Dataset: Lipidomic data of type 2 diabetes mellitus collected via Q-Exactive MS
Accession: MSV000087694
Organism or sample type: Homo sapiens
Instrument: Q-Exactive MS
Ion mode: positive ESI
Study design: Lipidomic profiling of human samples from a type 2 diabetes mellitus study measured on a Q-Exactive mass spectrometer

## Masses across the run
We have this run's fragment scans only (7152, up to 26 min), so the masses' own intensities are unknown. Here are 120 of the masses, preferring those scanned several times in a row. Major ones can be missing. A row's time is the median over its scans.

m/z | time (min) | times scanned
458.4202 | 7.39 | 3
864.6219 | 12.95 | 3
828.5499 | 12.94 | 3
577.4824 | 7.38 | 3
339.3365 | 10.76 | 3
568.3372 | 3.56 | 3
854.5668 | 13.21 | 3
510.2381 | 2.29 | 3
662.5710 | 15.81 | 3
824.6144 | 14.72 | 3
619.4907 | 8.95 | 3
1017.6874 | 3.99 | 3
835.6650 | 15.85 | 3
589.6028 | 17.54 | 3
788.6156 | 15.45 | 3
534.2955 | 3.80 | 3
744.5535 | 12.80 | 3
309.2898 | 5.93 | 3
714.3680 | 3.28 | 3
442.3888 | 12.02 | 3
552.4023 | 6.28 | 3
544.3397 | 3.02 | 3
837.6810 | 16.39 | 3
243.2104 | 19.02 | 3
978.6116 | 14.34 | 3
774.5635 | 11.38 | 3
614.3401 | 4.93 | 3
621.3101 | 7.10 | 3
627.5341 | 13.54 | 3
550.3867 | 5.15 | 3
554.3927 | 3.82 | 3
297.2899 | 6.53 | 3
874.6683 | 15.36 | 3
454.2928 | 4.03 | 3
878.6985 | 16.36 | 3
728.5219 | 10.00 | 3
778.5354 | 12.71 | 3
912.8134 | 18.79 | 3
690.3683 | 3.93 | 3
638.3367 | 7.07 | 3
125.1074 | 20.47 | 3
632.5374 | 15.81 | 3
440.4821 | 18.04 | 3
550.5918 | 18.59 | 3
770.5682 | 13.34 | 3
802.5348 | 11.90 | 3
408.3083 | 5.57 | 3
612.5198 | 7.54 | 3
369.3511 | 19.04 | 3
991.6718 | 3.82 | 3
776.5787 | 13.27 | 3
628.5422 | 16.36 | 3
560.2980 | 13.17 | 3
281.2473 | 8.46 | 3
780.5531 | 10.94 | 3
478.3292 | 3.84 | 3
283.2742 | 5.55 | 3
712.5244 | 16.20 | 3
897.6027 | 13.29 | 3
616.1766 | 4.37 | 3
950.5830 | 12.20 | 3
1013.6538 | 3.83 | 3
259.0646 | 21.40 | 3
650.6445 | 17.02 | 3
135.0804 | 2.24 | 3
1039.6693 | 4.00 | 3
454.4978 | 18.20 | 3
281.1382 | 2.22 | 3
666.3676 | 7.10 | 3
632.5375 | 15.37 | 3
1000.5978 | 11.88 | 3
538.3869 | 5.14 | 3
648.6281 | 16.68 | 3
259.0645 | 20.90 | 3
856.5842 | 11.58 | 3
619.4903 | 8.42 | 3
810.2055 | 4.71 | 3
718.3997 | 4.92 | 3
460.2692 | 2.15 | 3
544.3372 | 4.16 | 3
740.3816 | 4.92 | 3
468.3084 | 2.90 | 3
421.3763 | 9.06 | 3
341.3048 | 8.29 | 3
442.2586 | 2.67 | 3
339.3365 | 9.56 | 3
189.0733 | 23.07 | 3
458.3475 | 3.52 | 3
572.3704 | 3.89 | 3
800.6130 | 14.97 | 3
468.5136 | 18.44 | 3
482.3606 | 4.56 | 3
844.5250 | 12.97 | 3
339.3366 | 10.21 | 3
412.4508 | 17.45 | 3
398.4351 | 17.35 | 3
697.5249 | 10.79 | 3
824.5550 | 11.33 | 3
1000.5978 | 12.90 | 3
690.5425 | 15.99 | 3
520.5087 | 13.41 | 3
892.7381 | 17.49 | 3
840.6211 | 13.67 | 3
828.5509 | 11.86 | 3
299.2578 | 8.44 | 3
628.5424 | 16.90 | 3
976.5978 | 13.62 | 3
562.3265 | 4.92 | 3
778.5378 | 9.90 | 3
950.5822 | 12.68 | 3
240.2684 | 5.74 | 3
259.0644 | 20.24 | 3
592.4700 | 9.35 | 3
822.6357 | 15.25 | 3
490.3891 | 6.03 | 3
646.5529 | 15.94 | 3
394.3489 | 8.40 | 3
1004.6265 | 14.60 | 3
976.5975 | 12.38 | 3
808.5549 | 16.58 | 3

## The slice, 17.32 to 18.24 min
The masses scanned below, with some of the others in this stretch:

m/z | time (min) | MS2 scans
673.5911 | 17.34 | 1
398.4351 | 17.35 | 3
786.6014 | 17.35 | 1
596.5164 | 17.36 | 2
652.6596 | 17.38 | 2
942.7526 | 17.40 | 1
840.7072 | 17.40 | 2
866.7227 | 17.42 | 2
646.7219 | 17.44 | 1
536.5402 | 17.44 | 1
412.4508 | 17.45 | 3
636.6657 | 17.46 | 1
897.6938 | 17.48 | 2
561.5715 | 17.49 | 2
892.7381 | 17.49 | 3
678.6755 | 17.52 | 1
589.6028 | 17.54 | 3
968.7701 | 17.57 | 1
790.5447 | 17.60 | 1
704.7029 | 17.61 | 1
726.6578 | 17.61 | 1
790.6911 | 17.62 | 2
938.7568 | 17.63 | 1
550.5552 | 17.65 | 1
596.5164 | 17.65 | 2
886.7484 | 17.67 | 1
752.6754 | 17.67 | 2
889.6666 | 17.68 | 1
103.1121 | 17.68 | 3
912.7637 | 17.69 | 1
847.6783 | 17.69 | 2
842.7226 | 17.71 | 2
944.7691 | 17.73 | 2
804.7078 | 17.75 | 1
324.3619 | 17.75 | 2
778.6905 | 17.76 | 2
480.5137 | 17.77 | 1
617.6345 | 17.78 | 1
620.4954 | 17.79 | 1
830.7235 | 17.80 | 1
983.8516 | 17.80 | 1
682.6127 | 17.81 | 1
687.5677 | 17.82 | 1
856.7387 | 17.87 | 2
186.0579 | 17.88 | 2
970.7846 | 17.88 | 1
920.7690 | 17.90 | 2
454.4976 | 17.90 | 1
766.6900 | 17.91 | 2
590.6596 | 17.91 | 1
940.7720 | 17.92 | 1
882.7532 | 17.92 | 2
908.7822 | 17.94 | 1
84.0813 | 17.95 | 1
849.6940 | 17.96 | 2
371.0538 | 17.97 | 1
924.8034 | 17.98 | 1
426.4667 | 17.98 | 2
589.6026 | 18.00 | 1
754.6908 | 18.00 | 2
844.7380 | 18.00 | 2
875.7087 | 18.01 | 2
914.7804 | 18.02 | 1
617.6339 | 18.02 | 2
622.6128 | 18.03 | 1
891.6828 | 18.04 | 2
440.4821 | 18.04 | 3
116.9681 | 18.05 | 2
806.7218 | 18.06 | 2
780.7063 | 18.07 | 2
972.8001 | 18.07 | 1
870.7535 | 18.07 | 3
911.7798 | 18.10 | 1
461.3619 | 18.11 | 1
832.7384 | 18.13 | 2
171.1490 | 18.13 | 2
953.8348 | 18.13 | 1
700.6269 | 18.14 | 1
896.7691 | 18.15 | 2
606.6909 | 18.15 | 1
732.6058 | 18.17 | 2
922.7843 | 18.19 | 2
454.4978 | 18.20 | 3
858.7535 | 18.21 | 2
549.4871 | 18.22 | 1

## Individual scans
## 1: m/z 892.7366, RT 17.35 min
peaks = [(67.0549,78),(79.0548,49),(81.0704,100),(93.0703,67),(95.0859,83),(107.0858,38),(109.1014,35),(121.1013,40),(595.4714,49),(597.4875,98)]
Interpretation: [M+NH4]+ of TG 54:8, C57H94O6 (rule-based lipid annotation). Sum composition; the individual chains are not resolved.
Assigned peaks: 597.4875 C39H65O4+; 121.1013 C9H13+; 109.1014 C8H13+; 107.0858 C8H11+; 95.0859 C7H11+; 93.0703 C7H9+; 81.0704 C6H9+; 79.0548 C6H7+; 67.0549 C5H7+

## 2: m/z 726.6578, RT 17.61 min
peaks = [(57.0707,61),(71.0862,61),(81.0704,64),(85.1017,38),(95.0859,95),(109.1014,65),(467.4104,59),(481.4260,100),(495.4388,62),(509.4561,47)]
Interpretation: triacylglycerol; TG 41:0; C44H84O6; [M+NH4]+.
Assigned peaks: 509.4561 C32H61O4+; 481.4260 C30H57O4+; 467.4104 C29H55O4+; 109.1014 C8H13+; 95.0859 C7H11+; 85.1017 C6H13+; 81.0704 C6H9+; 71.0862 C5H11+; 57.0707 C4H9+

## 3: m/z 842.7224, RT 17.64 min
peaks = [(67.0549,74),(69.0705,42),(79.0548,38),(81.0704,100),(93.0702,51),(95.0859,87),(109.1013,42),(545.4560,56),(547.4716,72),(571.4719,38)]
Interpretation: Lipid: TG 50:5 (C53H92O6, [M+NH4]+).
Assigned peaks: 571.4719 C37H63O4+; 547.4716 C35H63O4+; 545.4560 C35H61O4+; 109.1013 C8H13+; 95.0859 C7H11+; 93.0702 C7H9+; 81.0704 C6H9+; 79.0548 C6H7+; 69.0705 C5H9+; 67.0549 C5H7+

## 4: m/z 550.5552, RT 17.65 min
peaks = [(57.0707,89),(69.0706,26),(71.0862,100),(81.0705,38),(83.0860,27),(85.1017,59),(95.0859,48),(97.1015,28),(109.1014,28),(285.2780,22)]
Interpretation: The ion is C36H72NO2+. Estimated probability 0.94.
Assigned peaks: 109.1014 C8H13+; 97.1015 C7H13+; 95.0859 C7H11+; 85.1017 C6H13+; 83.0860 C6H11+; 81.0705 C6H9+; 71.0862 C5H11+; 69.0706 C5H9+; 57.0707 C4H9+

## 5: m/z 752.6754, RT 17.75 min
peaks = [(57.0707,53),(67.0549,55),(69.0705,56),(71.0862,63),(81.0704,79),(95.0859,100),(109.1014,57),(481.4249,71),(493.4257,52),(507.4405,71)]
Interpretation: Level 3: TG 43:1 | C46H86O6 | [M+NH4]+.
Assigned peaks: 507.4405 C32H59O4+; 493.4257 C31H57O4+; 481.4249 C30H57O4+; 109.1014 C8H13+; 95.0859 C7H11+; 81.0704 C6H9+; 71.0862 C5H11+; 69.0705 C5H9+; 67.0549 C5H7+; 57.0707 C4H9+

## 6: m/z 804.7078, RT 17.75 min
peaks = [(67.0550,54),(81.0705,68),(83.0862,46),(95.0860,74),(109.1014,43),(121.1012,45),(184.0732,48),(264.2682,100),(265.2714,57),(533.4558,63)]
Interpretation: Formula only (level 4): ion C50H94NO6+; adduct uncertain.
Assigned peaks: 121.1012 C9H13+; 109.1014 C8H13+; 95.0860 C7H11+; 83.0862 C6H11+; 81.0705 C6H9+; 67.0550 C5H7+

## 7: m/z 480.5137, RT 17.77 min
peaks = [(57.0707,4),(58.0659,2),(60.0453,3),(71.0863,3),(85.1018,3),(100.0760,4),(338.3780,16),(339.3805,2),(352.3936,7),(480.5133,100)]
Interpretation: The ion is C32H66NO+. Estimated probability 0.96.
Assigned peaks: 480.5133 C32H66NO+ precursor; 352.3936 C24H50N+ (loss of C8H16O); 338.3780 C23H48N+ (loss of C9H18O); 100.0760 C5H10NO+; 85.1018 C6H13+; 71.0863 C5H11+; 60.0453 C2H6NO+; 58.0659 C3H8N+; 57.0707 C4H9+

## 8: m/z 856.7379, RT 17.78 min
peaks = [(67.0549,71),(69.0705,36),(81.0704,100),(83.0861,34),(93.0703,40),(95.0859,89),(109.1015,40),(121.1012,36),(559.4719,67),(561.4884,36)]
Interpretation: [M+NH4]+ of TG 51:5, C54H94O6 (rule-based lipid annotation).
Assigned peaks: 561.4884 C36H65O4+; 559.4719 C36H63O4+; 121.1012 C9H13+; 109.1015 C8H13+; 95.0859 C7H11+; 93.0703 C7H9+; 83.0861 C6H11+; 81.0704 C6H9+; 69.0705 C5H9+; 67.0549 C5H7+

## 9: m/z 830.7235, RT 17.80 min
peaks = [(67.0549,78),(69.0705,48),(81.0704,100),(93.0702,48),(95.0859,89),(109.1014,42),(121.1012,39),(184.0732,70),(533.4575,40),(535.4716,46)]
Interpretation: triacylglycerol; TG 49:4; C52H92O6; [M+NH4]+. Sum composition; the individual chains are not resolved.
Assigned peaks: 535.4716 C34H63O4+; 533.4575 C34H61O4+; 121.1012 C9H13+; 109.1014 C8H13+; 95.0859 C7H11+; 93.0702 C7H9+; 81.0704 C6H9+; 69.0705 C5H9+; 67.0549 C5H7+

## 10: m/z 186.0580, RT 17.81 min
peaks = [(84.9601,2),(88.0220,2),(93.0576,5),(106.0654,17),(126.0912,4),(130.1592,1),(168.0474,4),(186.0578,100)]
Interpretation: Tentative composition C8H12NO2S+. Estimated probability 0.62.
Assigned peaks: 186.0578 C8H12NO2S+ precursor; 168.0474 C8H10NOS+ (loss of H2O); 126.0912 C7H12NO+ (loss of COS); 106.0654 C7H8N+ (loss of CH4O2S); 93.0576 C6H7N+•; 88.0220 C3H6NS+ (loss of C5H6O2)

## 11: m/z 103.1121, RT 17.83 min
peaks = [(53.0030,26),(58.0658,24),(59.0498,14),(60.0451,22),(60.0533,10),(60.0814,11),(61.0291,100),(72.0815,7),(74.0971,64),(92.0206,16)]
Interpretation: Small ions: 74.0971 C4H12N+, 72.0815 C4H10N+, 60.0814 C3H10N+, 59.0498 C3H7O+, 58.0658 C3H8N+. No formula scored well. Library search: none.

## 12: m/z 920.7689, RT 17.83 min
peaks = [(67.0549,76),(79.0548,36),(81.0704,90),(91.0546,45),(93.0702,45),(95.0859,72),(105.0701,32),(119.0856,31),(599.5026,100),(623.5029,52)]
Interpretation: Lipid: TG 56:8 (C59H98O6, [M+NH4]+). Only the total of carbons and double bonds is known.
Assigned peaks: 623.5029 C41H67O4+; 119.0856 C9H11+; 105.0701 C8H9+; 95.0859 C7H11+; 93.0702 C7H9+; 91.0546 C7H7+; 81.0704 C6H9+; 79.0548 C6H7+; 67.0549 C5H7+

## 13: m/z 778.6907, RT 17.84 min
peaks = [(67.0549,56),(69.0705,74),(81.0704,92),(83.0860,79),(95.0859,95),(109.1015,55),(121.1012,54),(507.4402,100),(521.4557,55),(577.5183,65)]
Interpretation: Lipid: TG 45:2 (C48H88O6, [M+NH4]+).
Assigned peaks: 121.1012 C9H13+; 109.1015 C8H13+; 95.0859 C7H11+; 83.0860 C6H11+; 81.0704 C6H9+; 69.0705 C5H9+; 67.0549 C5H7+

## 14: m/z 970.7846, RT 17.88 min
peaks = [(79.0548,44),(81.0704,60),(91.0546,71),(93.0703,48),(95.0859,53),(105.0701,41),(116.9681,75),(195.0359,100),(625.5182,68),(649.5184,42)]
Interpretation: [M+NH4]+ of TG 60:11, C63H100O6 (rule-based lipid annotation). Only the total of carbons and double bonds is known.
Assigned peaks: 649.5184 C43H69O4+; 105.0701 C8H9+; 95.0859 C7H11+; 93.0703 C7H9+; 91.0546 C7H7+; 81.0704 C6H9+; 79.0548 C6H7+

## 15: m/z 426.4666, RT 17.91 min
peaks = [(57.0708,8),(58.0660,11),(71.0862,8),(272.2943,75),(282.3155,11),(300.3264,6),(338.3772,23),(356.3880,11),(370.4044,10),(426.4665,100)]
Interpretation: The ion is C28H60NO+.

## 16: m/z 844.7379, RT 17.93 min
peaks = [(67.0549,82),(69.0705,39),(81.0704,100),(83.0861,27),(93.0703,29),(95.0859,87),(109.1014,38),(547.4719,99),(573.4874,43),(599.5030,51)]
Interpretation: Lipid: TG 50:4 (C53H94O6, [M+NH4]+). Only the total of carbons and double bonds is known.
Assigned peaks: 599.5030 C39H67O4+; 573.4874 C37H65O4+; 547.4719 C35H63O4+; 109.1014 C8H13+; 95.0859 C7H11+; 93.0703 C7H9+; 83.0861 C6H11+; 81.0704 C6H9+; 69.0705 C5H9+; 67.0549 C5H7+

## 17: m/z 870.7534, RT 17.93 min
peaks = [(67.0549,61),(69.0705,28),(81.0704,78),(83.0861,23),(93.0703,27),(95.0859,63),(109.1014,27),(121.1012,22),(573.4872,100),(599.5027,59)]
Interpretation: triacylglycerol; TG 52:5; C55H96O6; [M+NH4]+.
Assigned peaks: 599.5027 C39H67O4+; 573.4872 C37H65O4+; 121.1012 C9H13+; 109.1014 C8H13+; 95.0859 C7H11+; 93.0703 C7H9+; 83.0861 C6H11+; 81.0704 C6H9+; 69.0705 C5H9+; 67.0549 C5H7+

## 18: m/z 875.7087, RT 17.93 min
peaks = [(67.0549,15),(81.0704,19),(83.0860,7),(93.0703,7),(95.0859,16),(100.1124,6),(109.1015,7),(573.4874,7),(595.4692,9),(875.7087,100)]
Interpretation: Elutes with scan 17, and together they fit one molecule, C55H96O6, as [M+NH4]+ there and [M+Na]+ here. That would make the ion C55H96NaO6+.
Assigned peaks: 875.7087 C55H96NaO6+ precursor; 595.4692 C37H64NaO4+; 109.1015 C8H13+; 95.0859 C7H11+; 93.0703 C7H9+; 83.0860 C6H11+; 81.0704 C6H9+; 67.0549 C5H7+

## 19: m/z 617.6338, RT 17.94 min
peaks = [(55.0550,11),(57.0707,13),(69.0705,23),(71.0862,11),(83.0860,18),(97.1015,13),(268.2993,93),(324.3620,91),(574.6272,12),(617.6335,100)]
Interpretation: Tentative composition C41H81N2O+.

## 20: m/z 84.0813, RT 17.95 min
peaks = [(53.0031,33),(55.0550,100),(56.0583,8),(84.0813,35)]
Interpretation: Tentative composition C5H10N+. Estimated probability 0.85.
Assigned peaks: 84.0813 C5H10N+ precursor; 55.0550 C4H7+ (loss of CH3N)

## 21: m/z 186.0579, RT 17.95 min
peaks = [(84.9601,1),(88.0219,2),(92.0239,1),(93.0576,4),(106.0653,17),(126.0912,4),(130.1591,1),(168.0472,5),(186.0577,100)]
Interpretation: Tentative composition C8H12NO2S+. Estimated probability 0.62.
Assigned peaks: 186.0577 C8H12NO2S+ precursor; 168.0472 C8H10NOS+ (loss of H2O); 126.0912 C7H12NO+ (loss of COS); 106.0653 C7H8N+ (loss of CH4O2S); 93.0576 C6H7N+•; 88.0219 C3H6NS+ (loss of C5H6O2)

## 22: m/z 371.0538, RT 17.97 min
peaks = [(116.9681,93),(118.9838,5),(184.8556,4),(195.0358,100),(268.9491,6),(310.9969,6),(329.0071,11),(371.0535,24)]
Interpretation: Reads as metal adduct ion. Estimated probability 0.78.

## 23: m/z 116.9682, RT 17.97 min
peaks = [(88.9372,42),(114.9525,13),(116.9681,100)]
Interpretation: Reads as inorganic or metal-containing ion. This scan alone may not settle the call. Estimated probability 0.78.

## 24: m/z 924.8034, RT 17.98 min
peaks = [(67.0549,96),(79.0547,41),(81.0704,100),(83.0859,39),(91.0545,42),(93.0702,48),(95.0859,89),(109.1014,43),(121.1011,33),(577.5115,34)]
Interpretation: The ion is C59H106NO6+. Estimated probability 0.90.
Assigned peaks: 121.1011 C9H13+; 109.1014 C8H13+; 95.0859 C7H11+; 93.0702 C7H9+; 91.0545 C7H7+; 83.0859 C6H11+; 81.0704 C6H9+; 79.0547 C6H7+; 67.0549 C5H7+

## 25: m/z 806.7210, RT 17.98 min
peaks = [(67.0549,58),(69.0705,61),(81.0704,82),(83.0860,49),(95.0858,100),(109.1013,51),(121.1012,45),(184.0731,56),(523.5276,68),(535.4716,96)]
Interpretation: Level 4: C50H96NO6+.
Assigned peaks: 535.4716 C34H63O4+; 121.1012 C9H13+; 109.1013 C8H13+; 95.0858 C7H11+; 83.0860 C6H11+; 81.0704 C6H9+; 69.0705 C5H9+; 67.0549 C5H7+

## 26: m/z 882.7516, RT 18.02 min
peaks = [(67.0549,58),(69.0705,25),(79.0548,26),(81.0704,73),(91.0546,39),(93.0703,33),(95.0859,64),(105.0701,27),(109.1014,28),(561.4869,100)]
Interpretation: Level 3: TG 53:6 | C56H96O6 | [M+NH4]+.
Assigned peaks: 109.1014 C8H13+; 105.0701 C8H9+; 95.0859 C7H11+; 93.0703 C7H9+; 91.0546 C7H7+; 81.0704 C6H9+; 79.0548 C6H7+; 69.0705 C5H9+; 67.0549 C5H7+

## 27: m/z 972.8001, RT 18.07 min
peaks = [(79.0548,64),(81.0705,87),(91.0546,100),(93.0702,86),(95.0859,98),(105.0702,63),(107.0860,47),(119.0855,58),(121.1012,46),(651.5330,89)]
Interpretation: The ion is C63H106NO6+. Estimated probability 1.00. Likely class: Glycerolipids.
Assigned peaks: 121.1012 C9H13+; 119.0855 C9H11+; 107.0860 C8H11+; 105.0702 C8H9+; 95.0859 C7H11+; 93.0702 C7H9+; 91.0546 C7H7+; 81.0705 C6H9+; 79.0548 C6H7+

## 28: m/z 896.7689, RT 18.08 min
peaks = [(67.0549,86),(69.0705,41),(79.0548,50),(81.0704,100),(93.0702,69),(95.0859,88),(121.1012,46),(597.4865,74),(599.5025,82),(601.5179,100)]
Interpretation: [M+NH4]+ of TG 54:6, C57H98O6 (rule-based lipid annotation).
Assigned peaks: 121.1012 C9H13+; 95.0859 C7H11+; 93.0702 C7H9+; 81.0704 C6H9+; 79.0548 C6H7+; 69.0705 C5H9+; 67.0549 C5H7+

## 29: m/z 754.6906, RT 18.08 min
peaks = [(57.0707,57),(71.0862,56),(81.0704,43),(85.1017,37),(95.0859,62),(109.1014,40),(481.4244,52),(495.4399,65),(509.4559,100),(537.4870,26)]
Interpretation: Level 3: TG 43:0 | C46H88O6 | [M+NH4]+.
Assigned peaks: 109.1014 C8H13+; 95.0859 C7H11+; 85.1017 C6H13+; 81.0704 C6H9+; 71.0862 C5H11+; 57.0707 C4H9+

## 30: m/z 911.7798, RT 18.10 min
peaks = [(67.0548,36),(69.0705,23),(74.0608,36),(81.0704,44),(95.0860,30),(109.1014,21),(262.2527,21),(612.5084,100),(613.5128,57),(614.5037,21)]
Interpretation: Tentative composition C57H103N2O6+. This ion alone may not settle the call. Estimated probability 0.89.
Assigned peaks: 614.5037 C38H66N2O4+•; 262.2527 C18H32N+; 109.1014 C8H13+; 95.0860 C7H11+; 81.0704 C6H9+; 74.0608 C3H8NO+; 69.0705 C5H9+; 67.0548 C5H7+

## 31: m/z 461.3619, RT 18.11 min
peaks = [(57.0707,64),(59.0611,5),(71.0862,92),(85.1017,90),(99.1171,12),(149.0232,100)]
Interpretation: The ion is C29H49O4+. Estimated probability 1.00. Likely class: Benzene and substituted derivatives.
Assigned peaks: 149.0232 C8H5O3+; 99.1171 C7H15+; 85.1017 C6H13+; 71.0862 C5H11+; 57.0707 C4H9+

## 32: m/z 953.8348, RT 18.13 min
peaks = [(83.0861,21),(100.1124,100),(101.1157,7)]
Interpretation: Small ions: 100.1124 C6H14N+, 83.0861 C6H11+. No formula scored well. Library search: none.

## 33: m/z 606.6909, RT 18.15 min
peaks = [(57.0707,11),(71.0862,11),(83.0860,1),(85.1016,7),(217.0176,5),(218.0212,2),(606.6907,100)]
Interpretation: The ion is C42H88N+. Estimated probability 0.99.
Assigned peaks: 606.6907 C42H88N+ precursor; 85.1016 C6H13+; 83.0860 C6H11+; 71.0862 C5H11+; 57.0707 C4H9+

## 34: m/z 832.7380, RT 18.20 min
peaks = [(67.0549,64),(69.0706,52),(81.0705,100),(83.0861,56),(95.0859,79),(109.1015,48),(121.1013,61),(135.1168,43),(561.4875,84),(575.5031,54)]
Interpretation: Level 3: TG 49:3 | C52H94O6 | [M+NH4]+.
Assigned peaks: 575.5031 C37H67O4+; 561.4875 C36H65O4+; 135.1168 C10H15+; 121.1013 C9H13+; 109.1015 C8H13+; 95.0859 C7H11+; 83.0861 C6H11+; 81.0705 C6H9+; 69.0706 C5H9+; 67.0549 C5H7+

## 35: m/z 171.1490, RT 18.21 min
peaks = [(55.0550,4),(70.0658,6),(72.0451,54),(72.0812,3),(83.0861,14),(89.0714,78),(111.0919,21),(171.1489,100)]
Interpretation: Ion C9H19N2O+, likely [M+H]+ of C9H18N2O; structure open. Estimated probability 0.92.
Chance of each structure for C9H18N2O [M+H]+: 3-Cyclohexyl-1,1-dimethylurea, CN(C)C(=O)NC1CCCCC1: 0.28; other: 0.72
Assigned peaks: 171.1489 C9H19N2O+ precursor; 111.0919 C6H11N2+ (loss of C3H8O); 89.0714 C3H9N2O+ (loss of C6H10); 83.0861 C6H11+ (loss of C3H8N2O); 72.0812 C4H10N+ (loss of C5H9NO); 72.0451 C3H6NO+ (loss of C6H13N); 70.0658 C4H8N+ (loss of C5H11NO); 55.0550 C4H7+ (loss of C5H12N2O)

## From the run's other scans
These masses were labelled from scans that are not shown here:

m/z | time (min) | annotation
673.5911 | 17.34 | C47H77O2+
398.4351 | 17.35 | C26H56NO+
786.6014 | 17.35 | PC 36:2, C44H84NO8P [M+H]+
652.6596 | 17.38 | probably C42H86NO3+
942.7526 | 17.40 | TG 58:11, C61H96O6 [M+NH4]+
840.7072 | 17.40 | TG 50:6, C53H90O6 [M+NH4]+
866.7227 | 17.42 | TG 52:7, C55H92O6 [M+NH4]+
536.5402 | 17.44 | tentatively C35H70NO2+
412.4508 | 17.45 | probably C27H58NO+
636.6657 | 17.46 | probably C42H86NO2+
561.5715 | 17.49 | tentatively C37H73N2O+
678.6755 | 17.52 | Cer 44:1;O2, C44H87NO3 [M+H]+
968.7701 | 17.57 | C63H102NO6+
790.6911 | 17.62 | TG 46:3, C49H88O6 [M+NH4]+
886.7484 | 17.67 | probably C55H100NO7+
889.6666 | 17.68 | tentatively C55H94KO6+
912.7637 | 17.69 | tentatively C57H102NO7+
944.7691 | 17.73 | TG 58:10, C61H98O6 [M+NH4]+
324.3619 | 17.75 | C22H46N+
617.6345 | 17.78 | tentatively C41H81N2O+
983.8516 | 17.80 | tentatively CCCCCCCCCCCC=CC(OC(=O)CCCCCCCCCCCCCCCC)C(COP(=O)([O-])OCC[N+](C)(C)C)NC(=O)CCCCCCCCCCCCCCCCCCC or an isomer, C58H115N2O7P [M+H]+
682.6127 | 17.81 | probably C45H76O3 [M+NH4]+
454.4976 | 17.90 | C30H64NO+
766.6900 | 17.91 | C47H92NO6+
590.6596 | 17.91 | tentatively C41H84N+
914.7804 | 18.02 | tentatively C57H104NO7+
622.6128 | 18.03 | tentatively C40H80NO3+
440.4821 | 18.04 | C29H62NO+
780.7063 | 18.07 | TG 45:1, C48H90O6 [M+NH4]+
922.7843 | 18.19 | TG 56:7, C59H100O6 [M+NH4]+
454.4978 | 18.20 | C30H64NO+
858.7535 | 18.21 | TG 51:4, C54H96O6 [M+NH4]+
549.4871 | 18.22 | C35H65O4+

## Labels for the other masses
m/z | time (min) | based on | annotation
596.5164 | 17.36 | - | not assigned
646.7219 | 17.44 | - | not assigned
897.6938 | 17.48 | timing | probably [M+Na]+ of the molecule that gives 892.7381 (TG 54:8)
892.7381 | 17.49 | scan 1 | TG 54:8, C57H94O6 [M+NH4]+
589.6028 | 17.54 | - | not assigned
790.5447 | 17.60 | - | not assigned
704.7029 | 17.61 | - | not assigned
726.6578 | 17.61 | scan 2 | TG 41:0, C44H84O6 [M+NH4]+
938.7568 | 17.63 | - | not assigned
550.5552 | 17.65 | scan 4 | C36H72NO2+
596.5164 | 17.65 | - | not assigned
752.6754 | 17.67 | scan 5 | TG 43:1, C46H86O6 [M+NH4]+
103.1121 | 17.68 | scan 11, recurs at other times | not assigned (perhaps background, or a peak's tail)
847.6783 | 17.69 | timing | probably [M+Na]+ of the molecule that gives 842.7226 (TG 50:5)
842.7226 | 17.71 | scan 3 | TG 50:5, C53H92O6 [M+NH4]+
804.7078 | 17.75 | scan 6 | C50H94NO6+
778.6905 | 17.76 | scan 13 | TG 45:2, C48H88O6 [M+NH4]+
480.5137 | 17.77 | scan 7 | C32H66NO+
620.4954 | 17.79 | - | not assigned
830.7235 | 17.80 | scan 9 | TG 49:4, C52H92O6 [M+NH4]+
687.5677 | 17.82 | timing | probably [M+Na]+ of the molecule that gives 682.6127 (C45H76O3)
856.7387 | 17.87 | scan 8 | TG 51:5, C54H94O6 [M+NH4]+
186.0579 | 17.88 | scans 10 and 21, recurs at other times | tentatively C8H12NO2S+ (perhaps background, or a peak's tail)
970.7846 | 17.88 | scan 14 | TG 60:11, C63H100O6 [M+NH4]+
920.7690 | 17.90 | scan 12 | TG 56:8, C59H98O6 [M+NH4]+
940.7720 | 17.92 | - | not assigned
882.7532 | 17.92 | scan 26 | TG 53:6, C56H96O6 [M+NH4]+
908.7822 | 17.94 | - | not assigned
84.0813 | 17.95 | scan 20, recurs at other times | tentatively C5H10N+ (perhaps background, or a peak's tail)
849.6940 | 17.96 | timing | probably [M+Na]+ of the molecule that gives 844.7380 (TG 50:4)
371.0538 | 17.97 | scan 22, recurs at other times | probably a metal adduct ion (perhaps background, or a peak's tail)
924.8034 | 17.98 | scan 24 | C59H106NO6+
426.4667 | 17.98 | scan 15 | probably C28H60NO+
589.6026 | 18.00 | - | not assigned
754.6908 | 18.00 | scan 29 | TG 43:0, C46H88O6 [M+NH4]+
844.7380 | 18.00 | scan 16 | TG 50:4, C53H94O6 [M+NH4]+
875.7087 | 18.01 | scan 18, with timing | probably [M+Na]+ of the molecule that gives 870.7535 (TG 52:5)
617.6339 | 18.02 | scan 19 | tentatively C41H81N2O+
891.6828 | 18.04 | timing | probably [M+K]+ of the molecule that gives 870.7535 (TG 52:5)
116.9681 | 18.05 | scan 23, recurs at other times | probably an inorganic or metal-containing ion (perhaps background, or a peak's tail)
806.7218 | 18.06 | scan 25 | C50H96NO6+
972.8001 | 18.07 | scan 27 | C63H106NO6+
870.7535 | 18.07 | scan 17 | TG 52:5, C55H96O6 [M+NH4]+
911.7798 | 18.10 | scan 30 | tentatively C57H103N2O6+
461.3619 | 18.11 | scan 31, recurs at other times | C29H49O4+ (perhaps background, or a peak's tail)
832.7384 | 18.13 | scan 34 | TG 49:3, C52H94O6 [M+NH4]+
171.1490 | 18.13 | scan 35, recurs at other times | probably C9H18N2O [M+H]+ (perhaps background, or a peak's tail)
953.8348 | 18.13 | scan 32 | not assigned
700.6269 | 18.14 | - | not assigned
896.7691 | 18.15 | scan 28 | TG 54:6, C57H98O6 [M+NH4]+
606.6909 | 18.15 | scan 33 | C42H88N+
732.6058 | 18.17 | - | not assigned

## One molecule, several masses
- At 17.49 min, 2 masses probably come from one molecule, TG 54:8 (C57H94O6): 892.7381 [M+NH4]+ and 897.6938 [M+Na]+.
- At 17.71 min, 2 masses probably come from one molecule, TG 50:5 (C53H92O6): 842.7226 [M+NH4]+ and 847.6783 [M+Na]+.
- At 17.81 min, 2 masses probably come from one molecule, C45H76O3: 682.6127 [M+NH4]+ and 687.5677 [M+Na]+.
- At 18.00 min, 2 masses probably come from one molecule, TG 50:4 (C53H94O6): 844.7380 [M+NH4]+ and 849.6940 [M+Na]+.
- At 18.07 min, 3 masses probably come from one molecule, TG 52:5 (C55H96O6): 870.7535 [M+NH4]+, 875.7087 [M+Na]+ and 891.6828 [M+K]+.